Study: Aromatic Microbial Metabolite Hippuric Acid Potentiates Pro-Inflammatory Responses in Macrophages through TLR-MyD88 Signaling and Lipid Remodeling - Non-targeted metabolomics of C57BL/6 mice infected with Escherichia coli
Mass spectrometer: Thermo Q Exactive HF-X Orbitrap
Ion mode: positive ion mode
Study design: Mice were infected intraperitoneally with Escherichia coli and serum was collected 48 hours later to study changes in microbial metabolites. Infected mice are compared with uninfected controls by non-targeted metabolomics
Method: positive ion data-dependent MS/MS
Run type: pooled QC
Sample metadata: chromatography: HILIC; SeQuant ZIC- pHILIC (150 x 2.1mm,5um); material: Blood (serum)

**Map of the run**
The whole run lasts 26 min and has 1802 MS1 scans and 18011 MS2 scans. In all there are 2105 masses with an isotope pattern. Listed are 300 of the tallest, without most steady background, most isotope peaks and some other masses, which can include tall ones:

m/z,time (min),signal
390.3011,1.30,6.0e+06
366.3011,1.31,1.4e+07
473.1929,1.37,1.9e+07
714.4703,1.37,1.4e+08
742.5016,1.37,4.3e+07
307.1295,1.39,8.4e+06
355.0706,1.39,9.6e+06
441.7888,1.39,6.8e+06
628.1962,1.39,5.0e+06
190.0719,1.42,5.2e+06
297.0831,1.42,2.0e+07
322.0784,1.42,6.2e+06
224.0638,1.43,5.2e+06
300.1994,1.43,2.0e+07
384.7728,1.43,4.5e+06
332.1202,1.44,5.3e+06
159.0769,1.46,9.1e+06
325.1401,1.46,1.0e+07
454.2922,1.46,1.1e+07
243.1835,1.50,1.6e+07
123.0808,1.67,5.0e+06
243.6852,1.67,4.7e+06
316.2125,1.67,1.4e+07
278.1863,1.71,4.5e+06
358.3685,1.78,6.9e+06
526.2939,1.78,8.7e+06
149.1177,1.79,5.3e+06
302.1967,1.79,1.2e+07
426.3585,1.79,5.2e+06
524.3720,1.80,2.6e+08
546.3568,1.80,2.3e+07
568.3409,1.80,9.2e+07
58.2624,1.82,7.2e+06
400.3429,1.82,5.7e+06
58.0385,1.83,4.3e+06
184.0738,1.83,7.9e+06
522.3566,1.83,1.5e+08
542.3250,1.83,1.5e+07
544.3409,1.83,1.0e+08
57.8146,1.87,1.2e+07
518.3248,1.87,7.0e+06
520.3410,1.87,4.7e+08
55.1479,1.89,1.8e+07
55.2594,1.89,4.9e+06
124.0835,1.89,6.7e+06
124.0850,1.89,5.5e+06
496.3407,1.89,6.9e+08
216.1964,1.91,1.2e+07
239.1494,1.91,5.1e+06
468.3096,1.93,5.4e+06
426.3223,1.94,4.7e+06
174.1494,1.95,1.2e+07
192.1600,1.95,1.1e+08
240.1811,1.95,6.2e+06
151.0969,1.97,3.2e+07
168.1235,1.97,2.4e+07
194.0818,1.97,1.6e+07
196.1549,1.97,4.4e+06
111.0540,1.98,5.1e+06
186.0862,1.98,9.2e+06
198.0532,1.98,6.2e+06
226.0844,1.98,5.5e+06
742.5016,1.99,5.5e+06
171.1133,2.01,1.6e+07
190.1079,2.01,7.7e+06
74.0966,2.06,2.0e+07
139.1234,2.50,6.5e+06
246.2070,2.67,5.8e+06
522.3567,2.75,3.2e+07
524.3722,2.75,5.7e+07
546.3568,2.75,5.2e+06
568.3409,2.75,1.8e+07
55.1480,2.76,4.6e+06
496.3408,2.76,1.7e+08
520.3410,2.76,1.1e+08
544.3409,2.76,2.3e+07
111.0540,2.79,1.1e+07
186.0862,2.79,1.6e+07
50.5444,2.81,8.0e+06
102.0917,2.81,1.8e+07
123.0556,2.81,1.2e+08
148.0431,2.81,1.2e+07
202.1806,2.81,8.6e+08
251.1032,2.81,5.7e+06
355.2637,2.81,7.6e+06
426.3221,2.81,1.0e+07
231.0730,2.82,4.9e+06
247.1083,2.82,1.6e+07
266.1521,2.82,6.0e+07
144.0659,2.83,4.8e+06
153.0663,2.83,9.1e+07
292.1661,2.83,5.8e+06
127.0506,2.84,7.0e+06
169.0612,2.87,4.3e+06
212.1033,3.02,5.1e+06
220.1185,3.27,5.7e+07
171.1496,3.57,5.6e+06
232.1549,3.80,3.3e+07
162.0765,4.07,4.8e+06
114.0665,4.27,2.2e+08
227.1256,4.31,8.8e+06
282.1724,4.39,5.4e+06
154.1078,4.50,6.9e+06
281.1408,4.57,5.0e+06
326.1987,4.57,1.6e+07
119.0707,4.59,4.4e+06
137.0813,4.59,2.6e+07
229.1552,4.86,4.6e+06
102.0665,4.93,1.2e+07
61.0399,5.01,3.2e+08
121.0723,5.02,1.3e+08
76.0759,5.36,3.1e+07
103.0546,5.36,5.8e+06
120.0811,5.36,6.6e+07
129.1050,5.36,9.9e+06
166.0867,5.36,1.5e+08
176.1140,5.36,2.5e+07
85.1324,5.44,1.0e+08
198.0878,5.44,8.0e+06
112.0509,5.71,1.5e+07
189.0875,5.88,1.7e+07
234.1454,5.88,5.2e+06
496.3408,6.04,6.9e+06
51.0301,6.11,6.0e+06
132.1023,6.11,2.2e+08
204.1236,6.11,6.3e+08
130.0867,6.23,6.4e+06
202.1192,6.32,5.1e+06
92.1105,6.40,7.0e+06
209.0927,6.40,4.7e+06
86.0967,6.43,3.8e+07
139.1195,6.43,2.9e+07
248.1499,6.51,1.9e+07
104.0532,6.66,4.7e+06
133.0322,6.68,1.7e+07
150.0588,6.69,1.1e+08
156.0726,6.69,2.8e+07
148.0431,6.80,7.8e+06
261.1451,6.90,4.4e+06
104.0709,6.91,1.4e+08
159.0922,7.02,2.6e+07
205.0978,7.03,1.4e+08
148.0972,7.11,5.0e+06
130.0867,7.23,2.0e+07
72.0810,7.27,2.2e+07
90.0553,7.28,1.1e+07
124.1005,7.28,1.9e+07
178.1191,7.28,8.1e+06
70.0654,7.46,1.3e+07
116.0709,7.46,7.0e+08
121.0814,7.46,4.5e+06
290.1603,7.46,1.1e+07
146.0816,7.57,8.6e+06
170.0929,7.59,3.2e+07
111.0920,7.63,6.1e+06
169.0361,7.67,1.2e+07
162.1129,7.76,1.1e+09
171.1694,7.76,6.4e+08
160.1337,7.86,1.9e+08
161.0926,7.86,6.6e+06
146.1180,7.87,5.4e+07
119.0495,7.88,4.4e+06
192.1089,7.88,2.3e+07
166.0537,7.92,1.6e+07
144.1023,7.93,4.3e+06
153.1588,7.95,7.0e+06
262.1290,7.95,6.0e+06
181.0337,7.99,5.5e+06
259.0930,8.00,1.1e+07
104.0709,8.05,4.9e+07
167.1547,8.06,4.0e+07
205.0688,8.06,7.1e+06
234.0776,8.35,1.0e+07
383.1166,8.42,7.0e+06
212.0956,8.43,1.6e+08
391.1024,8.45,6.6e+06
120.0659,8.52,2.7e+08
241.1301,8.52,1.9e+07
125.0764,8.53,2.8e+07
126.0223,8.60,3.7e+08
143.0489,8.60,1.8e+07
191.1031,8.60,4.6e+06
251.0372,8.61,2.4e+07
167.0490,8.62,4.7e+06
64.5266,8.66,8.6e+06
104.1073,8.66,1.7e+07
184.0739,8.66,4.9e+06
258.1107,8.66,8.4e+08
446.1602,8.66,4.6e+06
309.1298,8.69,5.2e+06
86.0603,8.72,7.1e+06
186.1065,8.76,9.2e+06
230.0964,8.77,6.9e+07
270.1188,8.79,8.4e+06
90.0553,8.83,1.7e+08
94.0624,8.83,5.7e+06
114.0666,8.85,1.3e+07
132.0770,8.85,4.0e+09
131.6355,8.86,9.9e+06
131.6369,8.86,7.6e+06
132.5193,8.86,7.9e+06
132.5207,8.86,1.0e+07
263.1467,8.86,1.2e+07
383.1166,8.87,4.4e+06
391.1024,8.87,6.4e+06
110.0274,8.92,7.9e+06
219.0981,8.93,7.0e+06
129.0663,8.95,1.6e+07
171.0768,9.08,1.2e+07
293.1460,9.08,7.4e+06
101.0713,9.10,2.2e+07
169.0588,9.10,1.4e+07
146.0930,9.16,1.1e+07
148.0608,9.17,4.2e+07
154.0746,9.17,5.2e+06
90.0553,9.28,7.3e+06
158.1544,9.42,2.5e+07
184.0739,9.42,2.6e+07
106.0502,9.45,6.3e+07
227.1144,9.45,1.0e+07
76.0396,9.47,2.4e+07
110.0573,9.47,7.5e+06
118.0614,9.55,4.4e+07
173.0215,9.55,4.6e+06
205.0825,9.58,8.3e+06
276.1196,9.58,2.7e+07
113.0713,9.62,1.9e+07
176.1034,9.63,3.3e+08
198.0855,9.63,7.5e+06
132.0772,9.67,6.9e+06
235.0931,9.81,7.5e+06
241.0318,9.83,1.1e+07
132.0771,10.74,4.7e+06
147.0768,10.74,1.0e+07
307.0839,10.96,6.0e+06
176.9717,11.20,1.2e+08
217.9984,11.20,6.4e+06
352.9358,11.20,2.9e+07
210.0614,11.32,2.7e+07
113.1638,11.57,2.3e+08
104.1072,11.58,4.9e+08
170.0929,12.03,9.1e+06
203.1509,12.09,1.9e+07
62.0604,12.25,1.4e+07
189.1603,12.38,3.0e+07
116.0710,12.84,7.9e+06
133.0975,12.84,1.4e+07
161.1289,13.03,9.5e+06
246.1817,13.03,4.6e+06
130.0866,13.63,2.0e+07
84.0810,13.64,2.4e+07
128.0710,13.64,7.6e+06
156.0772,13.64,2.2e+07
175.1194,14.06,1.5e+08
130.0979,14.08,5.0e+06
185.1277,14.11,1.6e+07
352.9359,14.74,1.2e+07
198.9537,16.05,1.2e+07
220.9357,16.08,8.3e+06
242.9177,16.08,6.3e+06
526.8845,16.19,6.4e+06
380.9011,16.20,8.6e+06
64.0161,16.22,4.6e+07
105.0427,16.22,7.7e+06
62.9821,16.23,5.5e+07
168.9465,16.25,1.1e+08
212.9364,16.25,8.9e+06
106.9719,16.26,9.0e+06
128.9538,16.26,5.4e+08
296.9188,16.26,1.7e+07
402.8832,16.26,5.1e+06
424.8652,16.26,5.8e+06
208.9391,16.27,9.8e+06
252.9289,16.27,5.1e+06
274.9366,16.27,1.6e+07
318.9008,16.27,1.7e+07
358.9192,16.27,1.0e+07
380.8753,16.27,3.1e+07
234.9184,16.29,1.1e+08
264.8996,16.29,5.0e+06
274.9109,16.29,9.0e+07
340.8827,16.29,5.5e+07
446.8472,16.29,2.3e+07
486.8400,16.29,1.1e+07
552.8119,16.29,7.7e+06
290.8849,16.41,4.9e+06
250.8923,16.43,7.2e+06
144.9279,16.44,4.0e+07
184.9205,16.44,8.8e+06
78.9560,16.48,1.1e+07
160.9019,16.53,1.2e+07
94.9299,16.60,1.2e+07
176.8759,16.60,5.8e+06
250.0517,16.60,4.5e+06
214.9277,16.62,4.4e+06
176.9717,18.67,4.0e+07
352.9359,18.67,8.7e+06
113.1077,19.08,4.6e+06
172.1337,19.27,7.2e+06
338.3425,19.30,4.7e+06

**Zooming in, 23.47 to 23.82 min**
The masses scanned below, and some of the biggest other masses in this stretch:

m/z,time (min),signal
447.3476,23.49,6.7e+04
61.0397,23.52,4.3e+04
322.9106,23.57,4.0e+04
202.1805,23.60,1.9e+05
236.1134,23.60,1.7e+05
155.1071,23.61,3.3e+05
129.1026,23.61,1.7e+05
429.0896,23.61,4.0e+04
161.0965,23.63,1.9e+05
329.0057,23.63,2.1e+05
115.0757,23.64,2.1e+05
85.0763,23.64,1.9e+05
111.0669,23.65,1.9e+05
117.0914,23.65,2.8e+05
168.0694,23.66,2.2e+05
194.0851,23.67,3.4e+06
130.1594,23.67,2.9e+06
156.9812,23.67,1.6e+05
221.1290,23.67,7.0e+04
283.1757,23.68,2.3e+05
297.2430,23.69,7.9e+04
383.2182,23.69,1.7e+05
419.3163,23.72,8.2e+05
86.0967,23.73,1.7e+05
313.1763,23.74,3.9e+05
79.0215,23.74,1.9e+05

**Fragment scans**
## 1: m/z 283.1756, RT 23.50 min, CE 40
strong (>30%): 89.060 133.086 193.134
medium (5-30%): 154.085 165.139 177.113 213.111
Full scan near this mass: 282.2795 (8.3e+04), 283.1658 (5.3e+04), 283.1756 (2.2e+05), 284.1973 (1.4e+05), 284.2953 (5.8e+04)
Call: Tentatively Hexaethylene glycol, OCCOCCOCCOCCOCCOCCO (C12H26O7, [M+H]+). Class: Organooxygen compounds.
Annotated peaks: 177.113: C8H17O4+; 133.086: C6H13O3+; 89.060: C4H9O2+
Structure candidates for C12H26O7 [M+H]+, most likely first: Hexaethylene glycol, OCCOCCOCCOCCOCCOCCO: 0.62; not listed: 0.38

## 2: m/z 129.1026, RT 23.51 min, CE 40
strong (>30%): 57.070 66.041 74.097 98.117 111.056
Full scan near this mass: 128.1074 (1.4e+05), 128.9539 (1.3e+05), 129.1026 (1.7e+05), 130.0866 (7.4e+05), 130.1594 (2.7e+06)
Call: Ion formula C6H13N2O+; adduct and structure open. The spectrum may be mixed.

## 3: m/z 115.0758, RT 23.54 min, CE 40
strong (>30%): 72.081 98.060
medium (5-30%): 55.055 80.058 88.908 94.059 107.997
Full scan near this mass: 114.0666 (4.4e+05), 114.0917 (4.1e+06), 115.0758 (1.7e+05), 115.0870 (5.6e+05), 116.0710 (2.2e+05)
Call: C6H11O2+; most likely C6H10O2 as [M+H]+. No structure assigned. The spectrum may be mixed.

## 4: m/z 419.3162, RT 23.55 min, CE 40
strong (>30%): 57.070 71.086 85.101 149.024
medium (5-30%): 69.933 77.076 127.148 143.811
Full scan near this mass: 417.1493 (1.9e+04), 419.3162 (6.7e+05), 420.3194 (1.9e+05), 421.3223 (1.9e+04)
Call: C26H43O4+; most likely C26H42O4 as [M+H]+. No structure assigned.
Annotated peaks: 149.024: C8H5O3+; 127.148: C9H19+; 85.101: C6H13+; 71.086: C5H11+; 57.070: C4H9+

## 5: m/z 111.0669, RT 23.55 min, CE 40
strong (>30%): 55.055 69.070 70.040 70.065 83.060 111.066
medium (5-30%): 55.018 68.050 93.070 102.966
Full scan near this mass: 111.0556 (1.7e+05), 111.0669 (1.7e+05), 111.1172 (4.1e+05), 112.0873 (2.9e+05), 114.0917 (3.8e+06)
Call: Ion formula C4H7N4+; adduct and structure open. The spectrum may be mixed.

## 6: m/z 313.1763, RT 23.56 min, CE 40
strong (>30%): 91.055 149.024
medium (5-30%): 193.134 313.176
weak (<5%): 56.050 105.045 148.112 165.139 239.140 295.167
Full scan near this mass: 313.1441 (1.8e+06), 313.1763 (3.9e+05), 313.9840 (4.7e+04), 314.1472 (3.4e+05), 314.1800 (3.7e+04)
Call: Formula candidates: C15H25N2O5+, score 0.96. If right, neutral C15H24N2O5, [M+H]+. If C15H25N2O5+: fragment formulas: 193.134 C11H17N2O+, 149.024 C8H5O3+, 105.045 C6H5N2+, 91.055 C7H7+. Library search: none. The spectrum may be mixed.

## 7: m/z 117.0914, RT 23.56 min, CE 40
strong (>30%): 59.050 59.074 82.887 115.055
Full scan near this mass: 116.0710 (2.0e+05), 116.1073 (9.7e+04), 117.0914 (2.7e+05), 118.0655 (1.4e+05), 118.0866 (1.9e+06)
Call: Ion formula C6H13O2+; adduct and structure open. Possibly formed in the source. Much of the strong signal is not assigned to this ion.

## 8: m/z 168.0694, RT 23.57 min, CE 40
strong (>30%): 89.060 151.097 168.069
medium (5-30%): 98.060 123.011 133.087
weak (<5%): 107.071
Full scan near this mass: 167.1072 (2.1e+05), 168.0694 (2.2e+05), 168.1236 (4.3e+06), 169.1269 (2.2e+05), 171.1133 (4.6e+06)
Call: Low-mass fragments fit 89.060 C4H9O2+. Often a marker: 89.060 (polyethylene glycol unit); isomers are possible. No formula scored well. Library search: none. The spectrum may be mixed.

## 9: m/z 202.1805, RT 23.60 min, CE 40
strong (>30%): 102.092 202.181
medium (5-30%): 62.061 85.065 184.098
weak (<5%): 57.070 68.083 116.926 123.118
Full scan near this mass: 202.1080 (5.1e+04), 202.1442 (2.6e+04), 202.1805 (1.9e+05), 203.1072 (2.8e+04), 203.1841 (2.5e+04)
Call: [M+H]+ of C11H23NO2; a weak lead is 4-Hydroxy-1-(2-hydroxyethyl)-2,2,6,6-tetramethylpiperidine, CC1(C)CC(O)CC(C)(C)N1CCO or something close to it. Class: Piperidines.
Annotated peaks: 202.181: precursor; 123.118: C9H15+; 102.092: C5H12NO+; 85.065: C5H9O+; 62.061: C2H8NO+; 57.070: C4H9+
Structure candidates for C11H23NO2 [M+H]+, most likely first: 4-Hydroxy-1-(2-hydroxyethyl)-2,2,6,6-tetramethylpiperidine, CC1(C)CC(O)CC(C)(C)N1CCO: 0.39; 1-(2-hydroxyethyl)-2,2,5,6-tetramethylpiperidin-4-ol, CC1C(O)CC(C)(C)N(CCO)C1C: 0.04; 1-(2-hydroxyethyl)-2,2,5,5-tetramethylpiperidin-4-ol, CC1(C)CN(CCO)C(C)(C)CC1O: 0.04; not listed: 0.53

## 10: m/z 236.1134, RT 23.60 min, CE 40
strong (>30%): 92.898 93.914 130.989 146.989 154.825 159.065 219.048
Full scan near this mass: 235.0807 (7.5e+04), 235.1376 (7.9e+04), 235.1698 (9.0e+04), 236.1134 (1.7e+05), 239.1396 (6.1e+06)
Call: Tentatively triacetin, CC(=O)OCC(COC(C)=O)OC(C)=O (C9H14O6, [M+NH4]+).

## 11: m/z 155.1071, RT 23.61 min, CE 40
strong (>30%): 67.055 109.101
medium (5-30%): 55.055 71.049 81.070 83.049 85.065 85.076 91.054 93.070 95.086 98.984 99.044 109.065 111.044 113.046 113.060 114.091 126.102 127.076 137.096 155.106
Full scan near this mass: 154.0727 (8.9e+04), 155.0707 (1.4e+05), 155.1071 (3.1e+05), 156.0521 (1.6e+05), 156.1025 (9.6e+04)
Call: C9H15O2+; most likely C9H14O2 as [M+H]+. No structure assigned. The spectrum may be mixed.
Annotated peaks: 155.106: precursor; 137.096: C9H13O+; 127.076: C7H11O2+; 113.060: C6H9O2+; 111.044: C6H7O2+; 109.101: C8H13+; 109.065: C7H9O+; 99.044: C5H7O2+; 95.086: C7H11+; 93.070: C7H9+; 91.054: C7H7+; 85.065: C5H9O+; 83.049: C5H7O+; 81.070: C6H9+; 71.049: C4H7O+; 67.055: C5H7+; 55.055: C4H7+

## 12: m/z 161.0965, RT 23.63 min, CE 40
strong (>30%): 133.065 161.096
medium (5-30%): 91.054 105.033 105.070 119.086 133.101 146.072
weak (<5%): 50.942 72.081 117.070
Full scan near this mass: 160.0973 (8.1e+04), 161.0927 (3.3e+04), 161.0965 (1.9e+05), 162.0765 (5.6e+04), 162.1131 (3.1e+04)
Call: Ion formula C11H13O+; adduct and structure open.
Annotated peaks: 161.096: precursor; 146.072: C10H10O+•; 133.101: C10H13+; 133.065: C9H9O+; 119.086: C9H11+; 117.070: C9H9+; 105.070: C8H9+; 105.033: C7H5O+; 91.054: C7H7+

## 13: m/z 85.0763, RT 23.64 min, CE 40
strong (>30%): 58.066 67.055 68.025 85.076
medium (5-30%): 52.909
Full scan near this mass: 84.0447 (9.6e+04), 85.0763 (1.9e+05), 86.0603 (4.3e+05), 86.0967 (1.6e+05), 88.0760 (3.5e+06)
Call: Best ion formula, uncertain: C4H9N2+. The spectrum may be mixed.

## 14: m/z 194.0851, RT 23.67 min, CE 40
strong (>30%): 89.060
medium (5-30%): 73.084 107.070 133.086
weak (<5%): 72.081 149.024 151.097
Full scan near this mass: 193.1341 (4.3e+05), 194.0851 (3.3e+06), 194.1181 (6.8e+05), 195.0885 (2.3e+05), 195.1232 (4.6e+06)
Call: Best ion formula, uncertain: C7H16NO3S+.
Annotated peaks: 133.086: C6H13O3+; 107.070: C4H11O3+; 89.060: C4H9O2+; 72.081: C4H10N+

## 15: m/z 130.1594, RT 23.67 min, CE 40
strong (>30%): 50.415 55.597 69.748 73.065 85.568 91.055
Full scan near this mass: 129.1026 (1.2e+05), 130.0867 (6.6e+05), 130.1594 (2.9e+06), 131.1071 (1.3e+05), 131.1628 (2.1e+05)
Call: Ion formula C8H20N+; adduct and structure open. This scan alone may not settle the call. Much of the strong signal is not assigned to this ion.

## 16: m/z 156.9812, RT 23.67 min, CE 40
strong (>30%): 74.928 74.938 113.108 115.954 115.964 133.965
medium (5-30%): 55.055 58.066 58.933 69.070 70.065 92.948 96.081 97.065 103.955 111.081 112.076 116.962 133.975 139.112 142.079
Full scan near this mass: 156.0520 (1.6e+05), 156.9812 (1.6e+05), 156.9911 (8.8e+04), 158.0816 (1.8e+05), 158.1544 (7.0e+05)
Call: No formula scored well. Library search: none. The spectrum may be mixed.

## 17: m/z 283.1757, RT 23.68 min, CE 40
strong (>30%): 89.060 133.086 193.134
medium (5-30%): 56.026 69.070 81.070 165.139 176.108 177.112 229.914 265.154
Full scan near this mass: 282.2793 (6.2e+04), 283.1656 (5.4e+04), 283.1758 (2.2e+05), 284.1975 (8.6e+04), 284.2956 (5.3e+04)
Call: Likely Hexaethylene glycol, OCCOCCOCCOCCOCCOCCO or a close isomer (C12H26O7, [M+H]+).
Annotated peaks: 177.112: C8H17O4+; 133.086: C6H13O3+; 89.060: C4H9O2+; 81.070: C6H9+; 69.070: C5H9+
Structure candidates for C12H26O7 [M+H]+, most likely first: Hexaethylene glycol, OCCOCCOCCOCCOCCOCCO: 0.40; not listed: 0.60

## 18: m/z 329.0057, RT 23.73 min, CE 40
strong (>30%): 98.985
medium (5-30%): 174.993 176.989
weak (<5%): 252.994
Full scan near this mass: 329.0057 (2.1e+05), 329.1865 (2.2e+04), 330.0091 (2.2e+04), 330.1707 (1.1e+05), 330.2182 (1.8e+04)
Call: Best ion formula, uncertain: C9H19Cl3O4P+. Class: Organic phosphoric acids and derivatives. What was isolated is the M+2 isotope of that ion.

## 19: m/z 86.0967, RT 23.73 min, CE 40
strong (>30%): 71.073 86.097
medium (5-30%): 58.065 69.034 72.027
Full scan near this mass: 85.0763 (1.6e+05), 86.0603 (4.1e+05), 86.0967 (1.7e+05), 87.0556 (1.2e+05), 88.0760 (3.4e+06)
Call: Ion formula C5H12N+; adduct and structure open. Class: Organonitrogen compounds. The spectrum may be mixed.
Annotated peaks: 86.097: precursor; 58.065: C3H8N+
Structure candidates for C5H12N [M]+, most likely first: n,n,n-trimethylethenaminium, C=C[N+](C)(C)C: 0.21; 1,1-dimethylazetidin-1-ium, C[N+]1(C)CCC1: 0.04; not listed: 0.75

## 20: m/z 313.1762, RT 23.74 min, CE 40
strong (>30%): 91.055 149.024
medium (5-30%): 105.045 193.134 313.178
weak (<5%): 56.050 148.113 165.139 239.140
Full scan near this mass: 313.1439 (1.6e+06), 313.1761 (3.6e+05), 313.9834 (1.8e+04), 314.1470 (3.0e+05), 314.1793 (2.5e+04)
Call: Formula candidates: C15H25N2O5+, score 0.95. If right, neutral C15H24N2O5, [M+H]+. If C15H25N2O5+: peaks explained: 193.134 C11H17N2O+, 149.024 C8H5O3+, 105.045 C6H5N2+, 91.055 C7H7+. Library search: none. The spectrum may be mixed.

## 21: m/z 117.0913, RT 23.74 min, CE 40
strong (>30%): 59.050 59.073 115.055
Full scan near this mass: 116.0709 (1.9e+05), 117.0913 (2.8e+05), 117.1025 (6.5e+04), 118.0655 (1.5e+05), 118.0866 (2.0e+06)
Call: Ion formula C6H13O2+; adduct and structure open. Possibly formed in the source. Much of the strong signal is not assigned to this ion.

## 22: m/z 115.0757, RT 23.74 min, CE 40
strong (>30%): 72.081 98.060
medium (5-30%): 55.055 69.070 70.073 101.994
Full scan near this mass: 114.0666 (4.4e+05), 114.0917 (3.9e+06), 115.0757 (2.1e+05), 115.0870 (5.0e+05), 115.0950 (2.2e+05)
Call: C6H11O2+; most likely C6H10O2 as [M+H]+. No structure assigned. The spectrum may be mixed.

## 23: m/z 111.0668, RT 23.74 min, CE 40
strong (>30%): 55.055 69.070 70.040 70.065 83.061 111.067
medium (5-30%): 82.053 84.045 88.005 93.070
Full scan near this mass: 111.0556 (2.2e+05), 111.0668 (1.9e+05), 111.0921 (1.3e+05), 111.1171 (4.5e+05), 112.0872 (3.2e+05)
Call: Ion formula C4H7N4+; adduct and structure open. The spectrum may be mixed.

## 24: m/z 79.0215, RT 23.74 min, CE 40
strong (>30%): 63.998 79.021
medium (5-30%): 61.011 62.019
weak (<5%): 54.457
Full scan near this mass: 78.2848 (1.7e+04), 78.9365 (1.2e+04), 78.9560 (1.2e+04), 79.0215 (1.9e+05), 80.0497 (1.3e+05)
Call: Likely Dimethyl sulfoxide, C[S+](C)[O-] or a close isomer (C2H6OS, [M+H]+).
Annotated peaks: 79.021: precursor; 61.011: C2H5S+
Structure candidates for C2H6OS [M+H]+, most likely first: Dimethyl sulfoxide, C[S+](C)[O-]: 0.45; not listed: 0.55

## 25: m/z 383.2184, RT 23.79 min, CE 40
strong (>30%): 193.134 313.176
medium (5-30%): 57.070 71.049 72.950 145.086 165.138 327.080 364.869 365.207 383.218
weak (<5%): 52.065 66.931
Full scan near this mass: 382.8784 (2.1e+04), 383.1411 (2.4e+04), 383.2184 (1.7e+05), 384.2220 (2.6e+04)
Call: Mass differences fit H2O to 365.207. Low-mass fragments fit 145.086 C7H13O3+, 71.049 C4H7O+, 57.070 C4H9+. No formula scored well. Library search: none.

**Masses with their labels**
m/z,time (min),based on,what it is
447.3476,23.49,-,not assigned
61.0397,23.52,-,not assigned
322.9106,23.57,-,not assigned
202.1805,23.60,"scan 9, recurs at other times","tentatively 4-Hydroxy-1-(2-hydroxyethyl)-2,2,6,6-tetramethylpiperidine or an isomer, C11H23NO2 [M+H]+, usually a lab contaminant (perhaps background, or a peak's tail)"
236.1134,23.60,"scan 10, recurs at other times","tentatively triacetin, C9H14O6 [M+NH4]+ (perhaps background, or a peak's tail)"
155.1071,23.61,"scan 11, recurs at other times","probably C9H14O2 [M+H]+ (the spectrum may be mixed) (perhaps background, or a peak's tail)"
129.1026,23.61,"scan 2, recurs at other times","probably C6H13N2O+ (the spectrum may be mixed) (perhaps background, or a peak's tail)"
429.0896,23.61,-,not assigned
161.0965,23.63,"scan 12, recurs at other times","C11H13O+ (perhaps background, or a peak's tail)"
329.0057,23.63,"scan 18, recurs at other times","perhaps an isotope peak of C9H19Cl3O4P+ (perhaps background, or a peak's tail)"
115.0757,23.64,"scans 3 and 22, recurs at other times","probably C6H10O2 [M+H]+ (the spectrum may be mixed) (perhaps background, or a peak's tail)"
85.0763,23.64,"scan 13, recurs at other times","tentatively C4H9N2+ (the spectrum may be mixed) (perhaps background, or a peak's tail)"
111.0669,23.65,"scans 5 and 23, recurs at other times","probably C4H7N4+ (the spectrum may be mixed) (perhaps background, or a peak's tail)"
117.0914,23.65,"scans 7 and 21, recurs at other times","probably C6H13O2+ (the spectrum may be mixed) (perhaps background, or a peak's tail)"
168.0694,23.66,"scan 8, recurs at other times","not assigned (perhaps background, or a peak's tail)"
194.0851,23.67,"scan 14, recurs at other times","tentatively C7H16NO3S+ (perhaps background, or a peak's tail)"
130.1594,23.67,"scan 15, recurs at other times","probably C8H20N+ (the spectrum may be mixed) (perhaps background, or a peak's tail)"
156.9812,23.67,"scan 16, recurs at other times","not assigned (perhaps background, or a peak's tail)"
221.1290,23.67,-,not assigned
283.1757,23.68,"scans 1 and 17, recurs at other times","likely Hexaethylene glycol or an isomer, C12H26O7 [M+H]+, usually a lab contaminant (perhaps background, or a peak's tail)"
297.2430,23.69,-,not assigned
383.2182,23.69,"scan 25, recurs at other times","not assigned (perhaps background, or a peak's tail)"
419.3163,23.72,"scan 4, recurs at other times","probably C26H42O4 [M+H]+ (perhaps background, or a peak's tail)"
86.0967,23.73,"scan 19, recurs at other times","C5H12N+ (the spectrum may be mixed) (perhaps background, or a peak's tail)"
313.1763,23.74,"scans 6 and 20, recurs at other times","not assigned (perhaps background, or a peak's tail)"
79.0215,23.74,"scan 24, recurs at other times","likely Dimethyl sulfoxide or an isomer, C2H6OS [M+H]+, usually a lab contaminant (perhaps background, or a peak's tail)"